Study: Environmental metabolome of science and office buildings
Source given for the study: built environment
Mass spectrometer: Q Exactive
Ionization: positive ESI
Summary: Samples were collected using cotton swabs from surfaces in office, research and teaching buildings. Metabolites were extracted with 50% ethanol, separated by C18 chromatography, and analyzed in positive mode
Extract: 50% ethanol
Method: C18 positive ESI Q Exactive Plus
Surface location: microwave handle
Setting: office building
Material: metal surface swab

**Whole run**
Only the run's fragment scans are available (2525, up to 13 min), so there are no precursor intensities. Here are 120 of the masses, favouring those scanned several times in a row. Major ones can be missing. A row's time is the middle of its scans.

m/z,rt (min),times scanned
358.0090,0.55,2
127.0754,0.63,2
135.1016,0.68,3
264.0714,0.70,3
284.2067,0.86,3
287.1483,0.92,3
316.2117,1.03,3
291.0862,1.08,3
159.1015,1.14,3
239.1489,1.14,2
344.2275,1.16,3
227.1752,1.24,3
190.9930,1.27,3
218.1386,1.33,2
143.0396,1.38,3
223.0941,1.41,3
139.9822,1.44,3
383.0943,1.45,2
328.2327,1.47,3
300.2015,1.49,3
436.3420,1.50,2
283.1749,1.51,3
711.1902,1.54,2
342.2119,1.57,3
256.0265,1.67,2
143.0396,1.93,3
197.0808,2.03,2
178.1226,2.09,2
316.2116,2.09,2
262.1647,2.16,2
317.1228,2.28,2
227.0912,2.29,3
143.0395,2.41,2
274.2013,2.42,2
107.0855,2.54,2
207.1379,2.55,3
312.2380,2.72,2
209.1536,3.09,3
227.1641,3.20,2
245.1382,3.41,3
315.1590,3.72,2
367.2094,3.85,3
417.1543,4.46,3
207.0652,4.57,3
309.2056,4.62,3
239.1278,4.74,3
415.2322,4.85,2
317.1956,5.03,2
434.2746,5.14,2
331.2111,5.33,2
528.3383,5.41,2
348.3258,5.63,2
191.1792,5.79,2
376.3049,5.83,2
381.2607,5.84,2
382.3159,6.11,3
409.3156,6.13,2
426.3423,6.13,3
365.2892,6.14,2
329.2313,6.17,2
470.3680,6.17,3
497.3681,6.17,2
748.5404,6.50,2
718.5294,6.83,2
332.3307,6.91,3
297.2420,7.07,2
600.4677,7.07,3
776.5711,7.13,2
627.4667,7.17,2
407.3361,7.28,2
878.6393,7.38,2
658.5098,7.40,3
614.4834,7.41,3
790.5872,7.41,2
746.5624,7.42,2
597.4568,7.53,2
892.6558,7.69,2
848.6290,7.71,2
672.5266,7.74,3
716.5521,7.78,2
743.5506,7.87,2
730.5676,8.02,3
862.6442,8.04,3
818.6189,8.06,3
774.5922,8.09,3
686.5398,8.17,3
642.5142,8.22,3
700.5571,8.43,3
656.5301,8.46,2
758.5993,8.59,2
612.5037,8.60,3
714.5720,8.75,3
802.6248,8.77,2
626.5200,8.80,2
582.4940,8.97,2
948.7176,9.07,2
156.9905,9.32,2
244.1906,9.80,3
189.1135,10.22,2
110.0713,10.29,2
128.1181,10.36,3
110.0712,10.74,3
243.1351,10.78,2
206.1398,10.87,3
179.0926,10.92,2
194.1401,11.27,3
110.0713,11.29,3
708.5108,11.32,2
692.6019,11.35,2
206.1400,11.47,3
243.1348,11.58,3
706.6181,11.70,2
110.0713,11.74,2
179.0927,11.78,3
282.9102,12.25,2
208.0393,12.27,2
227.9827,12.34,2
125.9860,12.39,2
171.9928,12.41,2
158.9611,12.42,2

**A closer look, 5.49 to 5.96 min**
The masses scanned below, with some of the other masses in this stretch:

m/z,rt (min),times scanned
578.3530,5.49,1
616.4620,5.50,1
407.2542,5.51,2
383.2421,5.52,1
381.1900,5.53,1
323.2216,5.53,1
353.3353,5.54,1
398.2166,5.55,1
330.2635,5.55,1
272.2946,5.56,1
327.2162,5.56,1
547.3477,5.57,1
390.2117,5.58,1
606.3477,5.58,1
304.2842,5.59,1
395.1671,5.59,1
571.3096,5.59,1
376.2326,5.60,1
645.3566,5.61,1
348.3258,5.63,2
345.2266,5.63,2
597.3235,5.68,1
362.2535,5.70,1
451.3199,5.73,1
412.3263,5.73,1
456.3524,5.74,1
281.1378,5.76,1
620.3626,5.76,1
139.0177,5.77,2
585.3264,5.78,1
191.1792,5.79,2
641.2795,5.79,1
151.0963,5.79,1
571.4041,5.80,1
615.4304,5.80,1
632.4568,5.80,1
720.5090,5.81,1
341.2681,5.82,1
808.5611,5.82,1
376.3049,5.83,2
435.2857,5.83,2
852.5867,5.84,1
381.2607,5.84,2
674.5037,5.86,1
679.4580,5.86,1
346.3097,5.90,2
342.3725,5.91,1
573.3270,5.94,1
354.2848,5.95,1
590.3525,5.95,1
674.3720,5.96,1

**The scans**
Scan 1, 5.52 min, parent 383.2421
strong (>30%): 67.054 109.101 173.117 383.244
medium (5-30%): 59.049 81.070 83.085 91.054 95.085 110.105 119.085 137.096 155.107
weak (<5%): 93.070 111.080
Tentative composition C21H35O6+. Another ion of the same compound would help confirm this.
Assigned peaks:
  59.049: C3H7O+
  67.054: C5H7+
  81.070: C6H9+
  83.085: C6H11+
  91.054: C7H7+
  93.070: C7H9+
  95.085: C7H11+
  109.101: C8H13+
  111.080: C7H11O+
  119.085: C9H11+
  137.096: C9H13O+
  155.107: C9H15O2+
  173.117: C9H17O3+
  383.244: C21H35O6+ precursor

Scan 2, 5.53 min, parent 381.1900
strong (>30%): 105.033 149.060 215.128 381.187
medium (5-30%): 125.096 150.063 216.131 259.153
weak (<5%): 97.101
Ion C20H29O7+, likely [M+H]+ of C20H28O7; structure open.
Assigned peaks:
  97.101: C7H13+
  105.033: C7H5O+
  125.096: C8H13O+
  149.060: C9H9O2+
  215.128: C11H19O4+ (C9H10O3 lost)
  259.153: C13H23O5+ (C7H6O2 lost)
  381.187: C20H29O7+ precursor
Chance of each structure for C20H28O7 [M+H]+:
  O=C(O)CCCCCCCC(=O)OCCOCCOC(=O)c1ccccc1 (in silico): 20%
  other: 80%

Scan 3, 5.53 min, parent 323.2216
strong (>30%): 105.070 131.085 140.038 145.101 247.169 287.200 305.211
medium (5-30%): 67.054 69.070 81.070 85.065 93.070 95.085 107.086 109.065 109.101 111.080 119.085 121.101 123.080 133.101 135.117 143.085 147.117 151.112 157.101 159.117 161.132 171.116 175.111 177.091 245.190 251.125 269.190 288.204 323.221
Composition C19H31O4+; not identified further.
Assigned peaks:
  67.054: C5H7+
  69.070: C5H9+
  81.070: C6H9+
  85.065: C5H9O+
  93.070: C7H9+
  95.085: C7H11+
  105.070: C8H9+
  107.086: C8H11+
  109.065: C7H9O+
  109.101: C8H13+
  111.080: C7H11O+
  119.085: C9H11+
  121.101: C9H13+
  123.080: C8H11O+
  131.085: C10H11+ (C9H20O4 lost)
  133.101: C10H13+ (C9H18O4 lost)
  135.117: C10H15+ (C9H16O4 lost)
  143.085: C11H11+
  145.101: C11H13+ (C8H18O4 lost)
  147.117: C11H15+ (C8H16O4 lost)
  151.112: C10H15O+ (C9H16O3 lost)
  157.101: C12H13+
  159.117: C12H15+ (C7H16O4 lost)
  161.132: C12H17+ (C7H14O4 lost)
  171.116: C13H15+
  175.111: C12H15O+ (C7H16O3 lost)
  177.091: C11H13O2+ (C8H18O2 lost)
  245.190: C17H25O+ (C2H6O3 lost)
  247.169: C16H23O2+ (C3H8O2 lost)
  269.190: C19H25O+ (3 H2O lost)
  287.200: C19H27O2+ (2 H2O lost)
  305.211: C19H29O3+ (H2O lost)
  323.221: C19H31O4+ precursor

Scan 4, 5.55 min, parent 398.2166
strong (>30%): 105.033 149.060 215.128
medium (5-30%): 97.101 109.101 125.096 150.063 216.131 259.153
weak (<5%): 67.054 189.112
Appears at about the same time as scan 2, and the two masses fit one molecule, C20H28O7, as [M+H]+ there and [M+NH4]+ here. That would make the ion C20H32NO7+.
Assigned peaks:
  67.054: C5H7+
  97.101: C7H13+
  105.033: C7H5O+
  109.101: C8H13+
  125.096: C8H13O+
  149.060: C9H9O2+
  189.112: C9H17O4+
  215.128: C11H19O4+ (C9H13NO3 lost)
  259.153: C13H23O5+ (C7H9NO2 lost)
Chance of each structure for C20H28O7 [M+NH4]+:
  O=C(O)CCCCCCCC(=O)OCCOCCOC(=O)c1ccccc1 (in silico): 20%
  other: 80%

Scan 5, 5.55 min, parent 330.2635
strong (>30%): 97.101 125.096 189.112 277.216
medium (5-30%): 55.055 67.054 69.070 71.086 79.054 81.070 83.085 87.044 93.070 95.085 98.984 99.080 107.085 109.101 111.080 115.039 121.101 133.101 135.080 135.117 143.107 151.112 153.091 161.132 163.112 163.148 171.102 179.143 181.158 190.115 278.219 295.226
Ion C18H36NO4+, likely [M+NH4]+ of C18H32O4; structure open.
Assigned peaks:
  55.055: C4H7+
  67.054: C5H7+
  69.070: C5H9+
  71.086: C5H11+
  79.054: C6H7+
  81.070: C6H9+
  83.085: C6H11+
  87.044: C4H7O2+
  93.070: C7H9+
  95.085: C7H11+
  97.101: C7H13+
  99.080: C6H11O+
  107.085: C8H11+
  109.101: C8H13+
  111.080: C7H11O+
  115.039: C5H7O3+
  121.101: C9H13+
  125.096: C8H13O+
  133.101: C10H13+
  135.080: C9H11O+
  135.117: C10H15+
  143.107: C8H15O2+ (C10H21NO2 lost)
  151.112: C10H15O+
  153.091: C9H13O2+
  161.132: C12H17+
  163.112: C11H15O+
  163.148: C12H19+
  171.102: C9H15O3+ (C9H21NO lost)
  179.143: C12H19O+
  181.158: C12H21O+ (C6H15NO3 lost)
  189.112: C9H17O4+ (C9H19N lost)
  277.216: C18H29O2+ (2 H2O + NH3 lost)
  295.226: C18H31O3+ (H2O + NH3 lost)

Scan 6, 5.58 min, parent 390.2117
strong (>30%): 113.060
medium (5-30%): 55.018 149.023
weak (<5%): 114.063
Tentative composition C18H32NO8+.
Assigned peaks:
  55.018: C3H3O+
  113.060: C6H9O2+
  149.023: C8H5O3+

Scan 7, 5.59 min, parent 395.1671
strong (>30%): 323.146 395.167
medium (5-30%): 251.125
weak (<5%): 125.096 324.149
Tentative composition C18H28NaO8+.
Assigned peaks:
  125.096: C8H13O+
  251.125: C12H20NaO4+ (C6H8O4 lost)
  323.146: C15H24NaO6+ (C3H4O2 lost)
  395.167: C18H28NaO8+ precursor

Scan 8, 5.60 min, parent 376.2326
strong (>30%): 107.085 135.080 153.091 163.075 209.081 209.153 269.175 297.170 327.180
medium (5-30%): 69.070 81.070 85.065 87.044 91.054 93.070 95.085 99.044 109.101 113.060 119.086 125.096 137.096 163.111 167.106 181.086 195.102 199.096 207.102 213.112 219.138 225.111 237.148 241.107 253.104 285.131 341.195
Tentative composition C18H34NO7+.
Assigned peaks:
  69.070: C5H9+
  81.070: C6H9+
  85.065: C5H9O+
  87.044: C4H7O2+
  91.054: C7H7+
  93.070: C7H9+
  95.085: C7H11+
  99.044: C5H7O2+
  107.085: C8H11+
  109.101: C8H13+
  113.060: C6H9O2+
  119.086: C9H11+
  125.096: C8H13O+
  135.080: C9H11O+
  137.096: C9H13O+
  153.091: C9H13O2+
  163.075: C10H11O2+
  163.111: C11H15O+
  167.106: C10H15O2+
  181.086: C10H13O3+
  195.102: C11H15O3+
  199.096: C10H15O4+ (C8H19NO3 lost)
  209.153: C13H21O2+ (C5H13NO5 lost)
  213.112: C11H17O4+ (C7H17NO3 lost)
  269.175: C15H25O4+ (C3H9NO3 lost)
  297.170: C16H25O5+
  327.180: C17H27O6+
  341.195: C18H29O6+ (H2O + NH3 lost)

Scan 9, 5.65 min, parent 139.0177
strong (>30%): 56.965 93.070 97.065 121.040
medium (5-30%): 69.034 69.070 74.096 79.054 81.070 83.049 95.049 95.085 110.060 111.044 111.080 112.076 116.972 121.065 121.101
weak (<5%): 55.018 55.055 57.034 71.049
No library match. No confident formula.

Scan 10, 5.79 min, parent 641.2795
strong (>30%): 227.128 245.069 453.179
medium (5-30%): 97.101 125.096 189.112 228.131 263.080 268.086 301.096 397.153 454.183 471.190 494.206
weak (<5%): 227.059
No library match. No confident formula. Fragments with one fitting formula: 125.096 C8H13O+, 97.101 C7H13+.

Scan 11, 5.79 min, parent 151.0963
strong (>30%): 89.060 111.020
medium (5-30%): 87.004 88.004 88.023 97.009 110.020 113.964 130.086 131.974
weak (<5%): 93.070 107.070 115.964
[M+H]+ of C6H14O4; a weak lead is Triethylene glycol, OCCOCCOCCO or something close to it. Much of the strong signal is not assigned to this ion.

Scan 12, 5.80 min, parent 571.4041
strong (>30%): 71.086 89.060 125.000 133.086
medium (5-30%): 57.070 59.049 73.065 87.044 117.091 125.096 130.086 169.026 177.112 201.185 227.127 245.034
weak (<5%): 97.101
Ion C28H59O11+, likely [M+H]+ of C28H58O11; structure open.
Assigned peaks:
  57.070: C4H9+
  59.049: C3H7O+
  71.086: C5H11+
  73.065: C4H9O+
  87.044: C4H7O2+
  89.060: C4H9O2+
  97.101: C7H13+
  117.091: C6H13O2+
  125.096: C8H13O+
  133.086: C6H13O3+
  177.112: C8H17O4+
  201.185: C12H25O2+
  227.127: C12H19O4+
Chance of each structure for C28H58O11 [M+H]+:
  CCCCCCCCOCCOCCOCCOCCOCCOCCOCCOCCOCCOCCO: 31%
  other: 69%

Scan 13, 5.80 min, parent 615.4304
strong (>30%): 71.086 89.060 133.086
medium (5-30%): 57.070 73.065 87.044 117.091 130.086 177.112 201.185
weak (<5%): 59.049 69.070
[M+H]+ of C30H62O12; a weak lead is CCCCCCCCOCCOCCOCCOCCOCCOCCOCCOCCOCCOCCOCCO or something close to it.
Assigned peaks:
  57.070: C4H9+
  59.049: C3H7O+
  69.070: C5H9+
  71.086: C5H11+
  73.065: C4H9O+
  87.044: C4H7O2+
  89.060: C4H9O2+
  117.091: C6H13O2+
  133.086: C6H13O3+
  177.112: C8H17O4+
  201.185: C12H25O2+
Chance of each structure for C30H62O12 [M+H]+:
  CCCCCCCCOCCOCCOCCOCCOCCOCCOCCOCCOCCOCCOCCO: 26%
  other: 74%

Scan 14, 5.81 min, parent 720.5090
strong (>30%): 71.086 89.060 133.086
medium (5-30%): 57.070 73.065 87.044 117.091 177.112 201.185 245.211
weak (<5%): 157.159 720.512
Ion C34H74NO14+, likely [M+NH4]+ of C34H70O14; structure open. Likely class: Organooxygen compounds.
Assigned peaks:
  57.070: C4H9+
  71.086: C5H11+
  73.065: C4H9O+
  87.044: C4H7O2+
  89.060: C4H9O2+
  117.091: C6H13O2+
  133.086: C6H13O3+
  157.159: C10H21O+
  177.112: C8H17O4+
  201.185: C12H25O2+
  245.211: C14H29O3+
  720.512: C34H74NO14+ precursor
Chance of each structure for C34H70O14 [M+NH4]+:
  CCCCCCCCOCCOCCOCCOCCOCCOCCOCCOCCOCCOCCOCCOCCOCCO: 43%
  other: 57%

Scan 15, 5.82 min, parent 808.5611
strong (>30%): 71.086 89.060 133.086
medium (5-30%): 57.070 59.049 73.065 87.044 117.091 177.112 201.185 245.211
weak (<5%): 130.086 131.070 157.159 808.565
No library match. No confident formula. Fragments with one fitting formula: 133.086 C6H13O3+, 117.091 C6H13O2+, 89.060 C4H9O2+, 87.044 C4H7O2+, 73.065 C4H9O+, 71.086 C5H11+, 59.049 C3H7O+, 57.070 C4H9+.

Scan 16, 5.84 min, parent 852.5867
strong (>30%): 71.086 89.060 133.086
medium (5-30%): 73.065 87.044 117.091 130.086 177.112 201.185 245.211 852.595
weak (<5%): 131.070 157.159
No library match. No confident formula. Fragments with one fitting formula: 133.086 C6H13O3+, 130.086 C6H12NO2+, 117.091 C6H13O2+, 89.060 C4H9O2+, 87.044 C4H7O2+, 73.065 C4H9O+, 71.086 C5H11+.

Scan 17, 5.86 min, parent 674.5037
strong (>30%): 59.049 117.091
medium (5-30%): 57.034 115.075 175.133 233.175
C33H68O12, seen as [M+NH4]+; assigned to PPG (11), CC(O)COC(C)COC(C)COC(C)COC(C)COC(C)COC(C)COC(C)COC(C)COC(C)COC(C)CO.
Assigned peaks:
  57.034: C3H5O+
  59.049: C3H7O+
  115.075: C6H11O2+
  117.091: C6H13O2+
  175.133: C9H19O3+
  233.175: C12H25O4+
Chance of each structure for C33H68O12 [M+NH4]+:
  PPG (11), CC(O)COC(C)COC(C)COC(C)COC(C)COC(C)COC(C)COC(C)COC(C)COC(C)COC(C)CO: 94%
  other: 6%

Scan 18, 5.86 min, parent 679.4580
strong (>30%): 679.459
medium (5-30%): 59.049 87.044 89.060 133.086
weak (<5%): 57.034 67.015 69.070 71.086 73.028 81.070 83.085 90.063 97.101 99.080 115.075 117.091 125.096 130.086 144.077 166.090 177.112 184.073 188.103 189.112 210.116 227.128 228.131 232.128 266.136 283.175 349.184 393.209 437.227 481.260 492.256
Appears at about the same time as scan 17, and the two masses fit one molecule, C33H68O12, as [M+NH4]+ there and [M+Na]+ here. [M+Na]+ of C33H68O12, probably PPG (11), CC(O)COC(C)COC(C)COC(C)COC(C)COC(C)COC(C)COC(C)COC(C)COC(C)COC(C)CO. Likely class: Organooxygen compounds. Another ion of the same compound would help confirm this.
Assigned peaks:
  57.034: C3H5O+
  59.049: C3H7O+
  67.015: C2H4NaO+
  69.070: C5H9+
  71.086: C5H11+
  73.028: C3H5O2+
  81.070: C6H9+
  83.085: C6H11+
  87.044: C4H7O2+
  89.060: C4H9O2+ (piece *COC(C)CO)
  97.101: C7H13+
  99.080: C6H11O+
  115.075: C6H11O2+
  117.091: C6H13O2+
  125.096: C8H13O+
  133.086: C6H13O3+
  177.112: C8H17O4+
  189.112: C9H17O4+
  227.128: C12H19O4+
  283.175: C12H27O7+
  349.184: C14H30NaO8+
  393.209: C16H34NaO9+
  679.459: C33H68NaO12+ precursor

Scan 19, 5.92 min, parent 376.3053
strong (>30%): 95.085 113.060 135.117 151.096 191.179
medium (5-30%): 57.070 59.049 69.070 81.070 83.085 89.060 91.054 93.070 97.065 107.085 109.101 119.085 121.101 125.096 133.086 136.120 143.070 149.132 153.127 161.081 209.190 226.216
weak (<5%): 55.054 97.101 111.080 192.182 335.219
Ion C20H42NO5+, likely [M+NH4]+ of C20H38O5; structure open.
Assigned peaks:
  55.054: C4H7+
  57.070: C4H9+
  59.049: C3H7O+
  69.070: C5H9+
  81.070: C6H9+
  83.085: C6H11+
  91.054: C7H7+
  93.070: C7H9+
  95.085: C7H11+
  97.065: C6H9O+
  97.101: C7H13+
  107.085: C8H11+
  109.101: C8H13+
  111.080: C7H11O+
  113.060: C6H9O2+
  119.085: C9H11+
  121.101: C9H13+
  125.096: C8H13O+
  135.117: C10H15+
  143.070: C7H11O3+
  149.132: C11H17+
  151.096: C6H15O4+
  153.127: C10H17O+
  161.081: C7H13O4+
  191.179: C14H23+
  226.216: C14H28NO+ (C6H14O4 lost)

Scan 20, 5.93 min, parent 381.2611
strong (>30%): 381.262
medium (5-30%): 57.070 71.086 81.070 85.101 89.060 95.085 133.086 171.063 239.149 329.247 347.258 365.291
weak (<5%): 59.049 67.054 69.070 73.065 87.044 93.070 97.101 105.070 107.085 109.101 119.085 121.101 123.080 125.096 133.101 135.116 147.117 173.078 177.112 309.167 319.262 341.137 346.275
Appears at about the same time as scan 19, and together they fit one molecule, C20H38O5, as [M+NH4]+ there and [M+Na]+ here. That would make the ion C20H38NaO5+.
Assigned peaks:
  57.070: C4H9+
  59.049: C3H7O+
  67.054: C5H7+
  69.070: C5H9+
  71.086: C5H11+
  73.065: C4H9O+
  81.070: C6H9+
  85.101: C6H13+
  87.044: C4H7O2+
  93.070: C7H9+
  95.085: C7H11+
  97.101: C7H13+
  105.070: C8H9+
  107.085: C8H11+
  109.101: C8H13+
  119.085: C9H11+
  121.101: C9H13+
  123.080: C8H11O+
  125.096: C8H13O+
  133.101: C10H13+
  135.116: C10H15+
  147.117: C11H15+
  171.063: C6H12NaO4+
  173.078: C6H14NaO4+
  309.167: C15H26NaO5+ (C5H12 lost)
  381.262: C20H38NaO5+ precursor

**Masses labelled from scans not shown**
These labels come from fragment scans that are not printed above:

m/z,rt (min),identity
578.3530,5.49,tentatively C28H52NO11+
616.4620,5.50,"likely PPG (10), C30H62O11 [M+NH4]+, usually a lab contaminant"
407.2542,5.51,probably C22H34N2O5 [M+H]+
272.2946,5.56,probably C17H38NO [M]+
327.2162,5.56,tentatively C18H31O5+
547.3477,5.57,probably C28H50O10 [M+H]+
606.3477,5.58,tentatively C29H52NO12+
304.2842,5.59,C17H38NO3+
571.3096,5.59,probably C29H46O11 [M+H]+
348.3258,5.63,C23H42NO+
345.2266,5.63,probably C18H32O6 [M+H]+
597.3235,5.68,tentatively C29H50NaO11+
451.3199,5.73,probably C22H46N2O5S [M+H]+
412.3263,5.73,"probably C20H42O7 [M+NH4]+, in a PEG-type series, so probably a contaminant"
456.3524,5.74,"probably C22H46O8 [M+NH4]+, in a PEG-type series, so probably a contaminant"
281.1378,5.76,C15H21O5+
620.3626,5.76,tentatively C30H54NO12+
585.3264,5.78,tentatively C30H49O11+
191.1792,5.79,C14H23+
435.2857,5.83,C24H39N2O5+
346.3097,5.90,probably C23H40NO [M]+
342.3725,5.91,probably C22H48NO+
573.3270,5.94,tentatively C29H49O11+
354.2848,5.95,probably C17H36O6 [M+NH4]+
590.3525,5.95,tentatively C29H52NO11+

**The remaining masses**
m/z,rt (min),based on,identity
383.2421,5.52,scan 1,tentatively C21H35O6+
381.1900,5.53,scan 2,probably C20H28O7 [M+H]+
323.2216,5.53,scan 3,C19H31O4+
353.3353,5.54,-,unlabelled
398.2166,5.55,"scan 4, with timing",probably [M+NH4]+ of the molecule that gives 381.1900 (C20H28O7)
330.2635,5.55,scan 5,probably C18H32O4 [M+NH4]+
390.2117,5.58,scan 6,tentatively C18H32NO8+
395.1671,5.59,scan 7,tentatively C18H28NaO8+
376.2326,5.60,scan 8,tentatively C18H34NO7+
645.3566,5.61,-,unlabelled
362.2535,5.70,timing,probably [M+NH4]+ of the molecule that gives 345.2266 (C18H32O6)
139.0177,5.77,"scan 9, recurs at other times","unlabelled (perhaps background, or a peak's tail)"
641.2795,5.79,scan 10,unlabelled
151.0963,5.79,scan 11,"tentatively Triethylene glycol or an isomer, C6H14O4 [M+H]+ (the spectrum may be mixed), usually a lab contaminant"
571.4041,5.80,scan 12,probably C28H58O11 [M+H]+
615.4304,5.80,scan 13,"tentatively CCCCCCCCOCCOCCOCCOCCOCCOCCOCCOCCOCCOCCOCCO or an isomer, C30H62O12 [M+H]+, usually a lab contaminant"
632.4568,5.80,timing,"probably [M+NH4]+ of the molecule that gives 615.4304 (tentatively CCCCCCCCOCCOCCOCCOCCOCCOCCOCCOCCOCCOCCOCCO or an isomer), usually a lab contaminant"
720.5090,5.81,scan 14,"probably C34H70O14 [M+NH4]+, in a PEG-type series, so probably a contaminant"
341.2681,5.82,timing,"probably [M+H-H2O]+ of the molecule that gives 376.3049 (C20H38O5), in a PEG-type series, so probably a contaminant"
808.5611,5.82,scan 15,unlabelled
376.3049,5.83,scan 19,"probably C20H38O5 [M+NH4]+, in a PEG-type series, so probably a contaminant"
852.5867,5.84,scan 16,unlabelled
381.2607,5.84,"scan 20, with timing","probably [M+Na]+ of the molecule that gives 376.3049 (C20H38O5), in a PEG-type series, so probably a contaminant"
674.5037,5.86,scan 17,"PPG (11), C33H68O12 [M+NH4]+, usually a lab contaminant"
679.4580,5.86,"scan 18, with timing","probably [M+Na]+ of the molecule that gives 674.5037 (PPG (11)), usually a lab contaminant"
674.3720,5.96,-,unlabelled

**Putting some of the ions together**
- At 5.53 min, 2 masses probably come from one molecule, C20H28O7: 381.1900 [M+H]+ and 398.2166 [M+NH4]+.
- At 5.63 min, 2 masses probably come from one molecule, C18H32O6: 345.2266 [M+H]+ and 362.2535 [M+NH4]+.
- At 5.80 min, 2 masses probably come from one molecule, tentatively CCCCCCCCOCCOCCOCCOCCOCCOCCOCCOCCOCCOCCOCCO or an isomer (C30H62O12), usually a lab contaminant: 615.4304 [M+H]+ and 632.4568 [M+NH4]+.
- At 5.83 min, 3 masses probably come from one molecule, C20H38O5, in a PEG-type series, so probably a contaminant: 376.3049 [M+NH4]+, 381.2607 [M+Na]+ and 341.2681 [M+H-H2O]+.
- At 5.86 min, 2 masses probably come from one molecule, PPG (11) (C33H68O12), usually a lab contaminant: 674.5037 [M+NH4]+ and 679.4580 [M+Na]+.